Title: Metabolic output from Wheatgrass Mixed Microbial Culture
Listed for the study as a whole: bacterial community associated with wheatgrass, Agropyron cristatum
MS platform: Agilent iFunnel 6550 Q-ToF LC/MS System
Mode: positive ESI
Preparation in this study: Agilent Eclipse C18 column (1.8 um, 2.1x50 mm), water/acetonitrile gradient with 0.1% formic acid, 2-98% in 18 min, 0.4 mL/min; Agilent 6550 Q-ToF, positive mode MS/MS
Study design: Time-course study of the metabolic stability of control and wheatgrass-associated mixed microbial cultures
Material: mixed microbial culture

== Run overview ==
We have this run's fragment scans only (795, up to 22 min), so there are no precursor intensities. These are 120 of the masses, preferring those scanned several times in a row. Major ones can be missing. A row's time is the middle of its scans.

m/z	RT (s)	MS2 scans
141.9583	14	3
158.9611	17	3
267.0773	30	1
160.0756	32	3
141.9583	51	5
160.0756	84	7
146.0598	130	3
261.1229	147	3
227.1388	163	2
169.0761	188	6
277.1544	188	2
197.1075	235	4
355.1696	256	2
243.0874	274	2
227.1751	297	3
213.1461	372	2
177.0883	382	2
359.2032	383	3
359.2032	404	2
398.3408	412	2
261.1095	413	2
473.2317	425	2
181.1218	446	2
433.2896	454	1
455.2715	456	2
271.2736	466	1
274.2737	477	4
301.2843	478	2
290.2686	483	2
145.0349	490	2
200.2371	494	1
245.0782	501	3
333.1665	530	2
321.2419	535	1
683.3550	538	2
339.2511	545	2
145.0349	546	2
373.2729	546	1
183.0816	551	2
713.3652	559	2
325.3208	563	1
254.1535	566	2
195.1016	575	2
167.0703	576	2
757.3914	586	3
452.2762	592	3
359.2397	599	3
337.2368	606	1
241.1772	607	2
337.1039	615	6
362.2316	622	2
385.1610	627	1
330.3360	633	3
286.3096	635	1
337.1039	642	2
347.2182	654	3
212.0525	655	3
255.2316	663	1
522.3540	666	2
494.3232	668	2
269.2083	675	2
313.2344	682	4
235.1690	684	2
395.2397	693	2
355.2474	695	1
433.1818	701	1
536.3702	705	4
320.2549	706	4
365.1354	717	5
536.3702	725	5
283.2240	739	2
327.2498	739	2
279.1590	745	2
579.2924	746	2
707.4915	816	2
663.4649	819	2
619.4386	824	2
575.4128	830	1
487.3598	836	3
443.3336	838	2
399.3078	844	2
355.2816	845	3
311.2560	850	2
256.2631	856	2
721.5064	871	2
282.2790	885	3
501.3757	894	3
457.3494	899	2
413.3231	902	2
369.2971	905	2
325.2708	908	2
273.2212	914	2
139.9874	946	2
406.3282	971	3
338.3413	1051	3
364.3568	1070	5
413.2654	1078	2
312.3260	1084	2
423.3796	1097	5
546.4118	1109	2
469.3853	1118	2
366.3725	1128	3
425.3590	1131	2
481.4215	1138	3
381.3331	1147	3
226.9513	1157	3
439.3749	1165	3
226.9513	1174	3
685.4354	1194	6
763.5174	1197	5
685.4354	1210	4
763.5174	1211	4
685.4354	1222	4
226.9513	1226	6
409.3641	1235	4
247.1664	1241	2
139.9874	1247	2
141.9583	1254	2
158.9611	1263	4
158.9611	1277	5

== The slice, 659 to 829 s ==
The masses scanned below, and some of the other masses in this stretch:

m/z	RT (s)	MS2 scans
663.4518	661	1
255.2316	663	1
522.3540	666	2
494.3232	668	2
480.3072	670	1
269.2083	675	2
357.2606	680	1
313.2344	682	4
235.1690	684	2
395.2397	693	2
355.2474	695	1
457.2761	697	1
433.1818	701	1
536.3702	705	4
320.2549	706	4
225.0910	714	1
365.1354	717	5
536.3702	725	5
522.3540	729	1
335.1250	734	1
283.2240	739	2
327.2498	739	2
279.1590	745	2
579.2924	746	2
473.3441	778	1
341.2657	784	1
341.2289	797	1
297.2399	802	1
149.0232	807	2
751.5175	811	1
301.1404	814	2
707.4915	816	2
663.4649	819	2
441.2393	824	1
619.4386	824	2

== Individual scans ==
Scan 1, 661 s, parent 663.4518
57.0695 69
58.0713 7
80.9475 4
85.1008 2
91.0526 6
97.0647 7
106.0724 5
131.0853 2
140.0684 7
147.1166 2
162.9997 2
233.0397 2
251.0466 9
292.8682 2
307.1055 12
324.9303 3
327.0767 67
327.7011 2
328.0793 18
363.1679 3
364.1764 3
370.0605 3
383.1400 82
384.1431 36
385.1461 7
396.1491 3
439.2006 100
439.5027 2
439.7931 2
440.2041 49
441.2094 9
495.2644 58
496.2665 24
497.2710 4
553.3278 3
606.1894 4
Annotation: [M+H]+ of C42H63O4P; probably Tris(2,4-di-tert-butylphenyl)phosphate, CC(C)(C)c1ccc(OP(=O)(Oc2ccc(C(C)(C)C)cc2C(C)(C)C)Oc2ccc(C(C)(C)C)cc2C(C)(C)C)c(C(C)(C)C)c1 or a near isomer. (p = 0.74). Class: Organic phosphoric acids and derivatives.
Candidates for C42H63O4P [M+H]+, with the chance of each: Tris(2,4-di-tert-butylphenyl)phosphate, CC(C)(C)c1ccc(OP(=O)(Oc2ccc(C(C)(C)C)cc2C(C)(C)C)Oc2ccc(C(C)(C)C)cc2C(C)(C)C)c(C(C)(C)C)c1, p=39%; tris(3,5-ditert-butylphenyl) phosphate, CC(C)(C)c1cc(OP(=O)(Oc2cc(C(C)(C)C)cc(C(C)(C)C)c2)Oc2cc(C(C)(C)C)cc(C(C)(C)C)c2)cc(C(C)(C)C)c1, p=3%; something else, p=58%
Peak formulas, by exact mass: m/z 57.0695 C4H9+; m/z 97.0647 C6H9O+; m/z 251.0466 C12H12O4P+; m/z 327.0767 C18H16O4P+; m/z 383.1400 C22H24O4P+; m/z 439.2006 C26H32O4P+; m/z 495.2644 C30H40O4P+ loss of C12H24

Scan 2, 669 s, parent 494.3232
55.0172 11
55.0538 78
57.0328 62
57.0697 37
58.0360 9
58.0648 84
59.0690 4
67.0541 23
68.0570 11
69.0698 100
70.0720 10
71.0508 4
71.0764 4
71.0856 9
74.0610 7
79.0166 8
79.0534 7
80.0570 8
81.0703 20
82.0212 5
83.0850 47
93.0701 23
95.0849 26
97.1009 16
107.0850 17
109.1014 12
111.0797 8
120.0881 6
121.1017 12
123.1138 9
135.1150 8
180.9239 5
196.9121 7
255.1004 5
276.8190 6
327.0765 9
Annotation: Tentatively the lipid LPE 19:1 (C24H48NO7P, [M+H]+). (p = 0.57).
Peak formulas, by exact mass: m/z 55.0172 C3H3O+; m/z 55.0538 C4H7+; m/z 57.0328 C3H5O+; m/z 57.0697 C4H9+; m/z 58.0648 C3H8N+; m/z 67.0541 C5H7+; m/z 69.0698 C5H9+; m/z 71.0856 C5H11+; m/z 79.0534 C6H7+; m/z 81.0703 C6H9+; m/z 83.0850 C6H11+; m/z 93.0701 C7H9+; m/z 95.0849 C7H11+; m/z 97.1009 C7H13+; m/z 107.0850 C8H11+; m/z 109.1014 C8H13+; m/z 111.0797 C7H11O+; m/z 121.1017 C9H13+

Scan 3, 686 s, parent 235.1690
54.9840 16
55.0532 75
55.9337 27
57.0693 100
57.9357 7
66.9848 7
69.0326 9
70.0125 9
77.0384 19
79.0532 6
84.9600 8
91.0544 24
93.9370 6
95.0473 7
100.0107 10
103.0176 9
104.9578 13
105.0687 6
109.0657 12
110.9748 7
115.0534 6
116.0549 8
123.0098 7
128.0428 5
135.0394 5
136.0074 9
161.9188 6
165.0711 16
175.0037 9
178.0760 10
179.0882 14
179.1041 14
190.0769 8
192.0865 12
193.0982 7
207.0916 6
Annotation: Likely formula C15H22O2 ([M+H]+, ion C15H23O2+). (p = 0.90).
Candidates for C15H22O2 [M+H]+, with the chance of each: 3,5-Ditert-butyl-4-hydroxybenzaldehyde, CC(C)(C)c1cc(C=O)cc(C(C)(C)C)c1O, p=26%; 3,5-Di-tert-butylsalicylaldehyde, CC(C)(C)c1cc(C=O)c(O)c(C(C)(C)C)c1, p=17%; something else, p=57%
Peak formulas, by exact mass: m/z 55.0532 C4H7+ loss of C11H16O2; m/z 57.0693 C4H9+ loss of C11H14O2; m/z 69.0326 C4H5O+ loss of C11H18O; m/z 77.0384 C6H5+ loss of C9H18O2; m/z 79.0532 C6H7+ loss of C9H16O2; m/z 91.0544 C7H7+ loss of C8H16O2; m/z 115.0534 C9H7+

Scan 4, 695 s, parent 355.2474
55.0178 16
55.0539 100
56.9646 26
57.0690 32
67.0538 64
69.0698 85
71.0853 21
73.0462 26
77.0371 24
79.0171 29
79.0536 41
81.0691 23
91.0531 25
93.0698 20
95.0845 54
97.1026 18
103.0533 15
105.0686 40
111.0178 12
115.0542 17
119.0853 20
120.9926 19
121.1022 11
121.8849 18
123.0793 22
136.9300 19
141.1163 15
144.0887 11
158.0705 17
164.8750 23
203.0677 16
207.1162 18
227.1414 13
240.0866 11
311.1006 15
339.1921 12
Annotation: Ion formula C20H35O5+; adduct and structure open. (p = 0.99).
Peak formulas, by exact mass: m/z 55.0178 C3H3O+; m/z 55.0539 C4H7+; m/z 57.0690 C4H9+; m/z 67.0538 C5H7+; m/z 69.0698 C5H9+; m/z 71.0853 C5H11+; m/z 79.0171 C5H3O+; m/z 79.0536 C6H7+; m/z 81.0691 C6H9+; m/z 91.0531 C7H7+; m/z 93.0698 C7H9+; m/z 95.0845 C7H11+; m/z 103.0533 C8H7+; m/z 115.0542 C9H7+; m/z 119.0853 C9H11+; m/z 123.0793 C8H11O+

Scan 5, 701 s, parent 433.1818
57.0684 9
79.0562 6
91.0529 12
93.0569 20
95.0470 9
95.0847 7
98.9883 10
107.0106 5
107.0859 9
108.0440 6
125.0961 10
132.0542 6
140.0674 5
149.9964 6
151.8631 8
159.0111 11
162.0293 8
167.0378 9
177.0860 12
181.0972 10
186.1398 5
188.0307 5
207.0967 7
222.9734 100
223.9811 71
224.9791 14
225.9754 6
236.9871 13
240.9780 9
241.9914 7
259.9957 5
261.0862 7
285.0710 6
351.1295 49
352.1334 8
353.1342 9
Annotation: Fragments with one fitting formula: 125.0961 C8H13O+, 107.0859 C8H11+, 95.0847 C7H11+.

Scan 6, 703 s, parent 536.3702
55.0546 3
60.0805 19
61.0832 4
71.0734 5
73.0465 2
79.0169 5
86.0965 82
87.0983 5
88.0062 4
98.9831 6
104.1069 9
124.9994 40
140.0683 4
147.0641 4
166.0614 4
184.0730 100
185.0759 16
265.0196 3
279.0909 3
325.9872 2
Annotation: lysophosphatidylcholine; LPC 19:1; C27H54NO7P; [M+H]+.
Peak formulas, by exact mass: m/z 60.0805 C3H10N+; m/z 79.0169 C5H3O+; m/z 86.0965 C5H12N+; m/z 98.9831 H4O4P+; m/z 104.1069 C5H14NO+; m/z 124.9994 C2H6O4P+; m/z 184.0730 C5H15NO4P+

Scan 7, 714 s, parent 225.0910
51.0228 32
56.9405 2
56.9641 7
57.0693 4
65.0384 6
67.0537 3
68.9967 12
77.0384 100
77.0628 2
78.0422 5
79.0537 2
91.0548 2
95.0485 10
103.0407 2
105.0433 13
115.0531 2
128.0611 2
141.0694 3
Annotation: Ion formula C15H13O2+; adduct and structure open. (p = 1.00).
Peak formulas, by exact mass: m/z 51.0228 C4H3+ loss of C11H10O2; m/z 65.0384 C5H5+ loss of C10H8O2; m/z 68.9967 C3HO2+ loss of C12H12; m/z 77.0384 C6H5+ loss of C9H8O2; m/z 95.0485 C6H7O+ loss of C9H6O

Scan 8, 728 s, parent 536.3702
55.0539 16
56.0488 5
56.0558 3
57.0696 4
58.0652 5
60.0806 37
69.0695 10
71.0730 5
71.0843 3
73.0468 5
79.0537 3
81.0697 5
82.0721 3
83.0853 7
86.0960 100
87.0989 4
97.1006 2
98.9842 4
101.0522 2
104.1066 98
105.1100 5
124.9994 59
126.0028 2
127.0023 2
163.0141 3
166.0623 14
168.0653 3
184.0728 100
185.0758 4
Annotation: LPC 19:1, C27H54NO7P, [M+H]+; lysophosphatidylcholine by its class-specific fragments.
Peak formulas, by exact mass: m/z 55.0539 C4H7+; m/z 56.0488 C3H6N+; m/z 58.0652 C3H8N+; m/z 60.0806 C3H10N+; m/z 69.0695 C5H9+; m/z 81.0697 C6H9+; m/z 83.0853 C6H11+; m/z 86.0960 C5H12N+; m/z 104.1066 C5H14NO+; m/z 124.9994 C2H6O4P+; m/z 166.0623 C5H13NO3P+; m/z 184.0728 C5H15NO4P+

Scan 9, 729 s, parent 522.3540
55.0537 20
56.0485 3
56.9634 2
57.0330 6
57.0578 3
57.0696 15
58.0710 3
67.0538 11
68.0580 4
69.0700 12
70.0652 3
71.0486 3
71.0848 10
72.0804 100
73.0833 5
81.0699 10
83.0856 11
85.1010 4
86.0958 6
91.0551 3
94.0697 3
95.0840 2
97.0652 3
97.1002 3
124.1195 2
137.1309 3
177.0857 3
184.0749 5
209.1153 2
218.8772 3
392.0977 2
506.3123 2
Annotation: Fragments with one fitting formula: 86.0958 C5H12N+, 83.0856 C6H11+, 81.0699 C6H9+, 72.0804 C4H10N+, 71.0848 C5H11+, 69.0700 C5H9+, 67.0538 C5H7+, 57.0696 C4H9+, 57.0330 C3H5O+, 55.0537 C4H7+. Candidate ion formulas, none certain: C28H48N3O6+, score 0.42; C26H53NO7P+, score 0.35.

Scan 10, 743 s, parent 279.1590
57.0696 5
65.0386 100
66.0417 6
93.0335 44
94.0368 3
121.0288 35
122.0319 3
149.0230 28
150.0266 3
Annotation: Likely formula C16H22O4 ([M+H]+, ion C16H23O4+). (p = 0.99). Class: Benzene and substituted derivatives.
Peak formulas, by exact mass: m/z 57.0696 C4H9+; m/z 65.0386 C5H5+; m/z 93.0335 C6H5O+ loss of C10H18O3; m/z 121.0288 C7H5O2+ loss of C9H18O2; m/z 149.0230 C8H5O3+ loss of C8H18O

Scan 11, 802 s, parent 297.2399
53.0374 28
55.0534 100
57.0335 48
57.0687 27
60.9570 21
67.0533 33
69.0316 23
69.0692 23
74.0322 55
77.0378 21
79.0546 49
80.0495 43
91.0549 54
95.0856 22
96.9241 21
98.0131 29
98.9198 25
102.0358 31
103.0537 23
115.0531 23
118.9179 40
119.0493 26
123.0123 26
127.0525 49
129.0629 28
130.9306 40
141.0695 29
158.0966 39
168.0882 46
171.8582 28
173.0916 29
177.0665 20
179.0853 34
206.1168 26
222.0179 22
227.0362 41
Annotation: Fragments with one fitting formula: 95.0856 C7H11+, 80.0495 C5H6N+, 79.0546 C6H7+, 77.0378 C6H5+, 69.0692 C5H9+, 57.0335 C3H5O+, 55.0534 C4H7+.

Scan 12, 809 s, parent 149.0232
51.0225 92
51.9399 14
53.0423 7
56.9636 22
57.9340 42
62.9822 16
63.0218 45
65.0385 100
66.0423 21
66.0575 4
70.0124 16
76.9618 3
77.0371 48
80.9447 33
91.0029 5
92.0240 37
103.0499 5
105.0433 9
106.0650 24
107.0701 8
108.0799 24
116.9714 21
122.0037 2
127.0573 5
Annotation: Ion formula C8H5O3+; adduct and structure open.

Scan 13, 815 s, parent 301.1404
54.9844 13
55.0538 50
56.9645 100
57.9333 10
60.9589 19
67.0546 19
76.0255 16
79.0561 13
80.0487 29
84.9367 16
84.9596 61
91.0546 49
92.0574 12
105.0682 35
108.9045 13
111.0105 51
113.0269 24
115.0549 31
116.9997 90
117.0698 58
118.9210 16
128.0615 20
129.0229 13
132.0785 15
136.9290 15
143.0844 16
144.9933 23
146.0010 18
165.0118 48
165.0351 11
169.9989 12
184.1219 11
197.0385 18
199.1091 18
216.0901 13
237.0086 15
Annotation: Best ion formula, uncertain: C16H22NaO4+. This scan alone may not settle the call. Some main peaks are unassigned, so the spectrum may be mixed.

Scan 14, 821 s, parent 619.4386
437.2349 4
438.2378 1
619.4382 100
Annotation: Best ion formula, uncertain: C31H64NaO10+. (p = 0.74).
Peak formulas, by exact mass: m/z 437.2349 C18H38NaO10+ loss of C13H26; m/z 619.4382 C31H64NaO10+ precursor

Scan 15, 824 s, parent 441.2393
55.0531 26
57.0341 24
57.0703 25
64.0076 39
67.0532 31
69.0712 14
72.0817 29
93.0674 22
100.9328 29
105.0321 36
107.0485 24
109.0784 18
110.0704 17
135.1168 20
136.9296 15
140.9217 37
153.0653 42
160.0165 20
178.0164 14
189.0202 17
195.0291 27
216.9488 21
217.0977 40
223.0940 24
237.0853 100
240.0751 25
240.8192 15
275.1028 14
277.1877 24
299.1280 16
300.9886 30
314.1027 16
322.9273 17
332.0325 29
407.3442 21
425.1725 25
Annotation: Fragments with one fitting formula: 135.1168 C10H15+, 110.0704 C5H8N3+, 57.0703 C4H9+, 57.0341 C3H5O+. Often a marker: 110.0704 (histidine immonium); isomers are possible.

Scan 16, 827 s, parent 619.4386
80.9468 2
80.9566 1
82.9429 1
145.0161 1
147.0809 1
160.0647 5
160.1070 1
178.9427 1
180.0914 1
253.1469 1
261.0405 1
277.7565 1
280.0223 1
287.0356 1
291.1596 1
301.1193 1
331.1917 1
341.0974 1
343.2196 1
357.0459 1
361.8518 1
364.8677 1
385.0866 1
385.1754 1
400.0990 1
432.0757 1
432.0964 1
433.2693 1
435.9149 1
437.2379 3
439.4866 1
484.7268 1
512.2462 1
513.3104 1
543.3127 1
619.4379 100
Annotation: Best ion formula, uncertain: C31H64NaO10+. This scan alone may not settle the call.

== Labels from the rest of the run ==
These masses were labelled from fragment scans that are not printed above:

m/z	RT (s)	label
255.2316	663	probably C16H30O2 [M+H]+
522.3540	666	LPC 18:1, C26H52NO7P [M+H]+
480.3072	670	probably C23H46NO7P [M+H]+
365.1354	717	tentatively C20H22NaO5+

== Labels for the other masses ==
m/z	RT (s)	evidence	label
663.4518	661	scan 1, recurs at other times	likely Tris(2,4-di-tert-butylphenyl)phosphate or an isomer, C42H63O4P [M+H]+, usually a lab contaminant (perhaps background, or a peak's tail)
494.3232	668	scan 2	tentatively LPE 19:1, C24H48NO7P [M+H]+
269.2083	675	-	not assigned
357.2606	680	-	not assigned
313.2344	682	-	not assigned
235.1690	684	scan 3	probably C15H22O2 [M+H]+
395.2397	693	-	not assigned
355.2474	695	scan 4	C20H35O5+
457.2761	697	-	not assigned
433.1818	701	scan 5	not assigned
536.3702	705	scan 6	LPC 19:1, C27H54NO7P [M+H]+
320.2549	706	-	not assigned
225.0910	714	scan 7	C15H13O2+
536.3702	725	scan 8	LPC 19:1, C27H54NO7P [M+H]+
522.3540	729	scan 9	not assigned
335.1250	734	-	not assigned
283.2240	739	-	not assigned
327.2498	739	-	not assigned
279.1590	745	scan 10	probably C16H22O4 [M+H]+
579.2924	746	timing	probably [2M+Na]+ of the molecule that gives 279.1590 (C16H22O4)
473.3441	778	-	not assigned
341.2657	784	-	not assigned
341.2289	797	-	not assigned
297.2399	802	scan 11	not assigned
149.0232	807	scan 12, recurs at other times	probably C8H5O3+ (perhaps background, or a peak's tail)
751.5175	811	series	probably a PEG-type polymer or detergent, one of a series 44.026 Da apart in neutral mass
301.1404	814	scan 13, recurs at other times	tentatively C16H22NaO4+ (the spectrum may be mixed) (perhaps background, or a peak's tail)
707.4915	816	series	probably a PEG-type polymer or detergent, one of a series 44.026 Da apart in neutral mass
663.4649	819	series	probably a PEG-type polymer or detergent, one of a series 44.026 Da apart in neutral mass
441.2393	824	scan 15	not assigned
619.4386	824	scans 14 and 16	tentatively C31H64NaO10+, in a PEG-type series, so probably a contaminant

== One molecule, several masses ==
- At 745 s, 2 masses probably come from one molecule, C16H22O4: 279.1590 [M+H]+ and 579.2924 [2M+Na]+.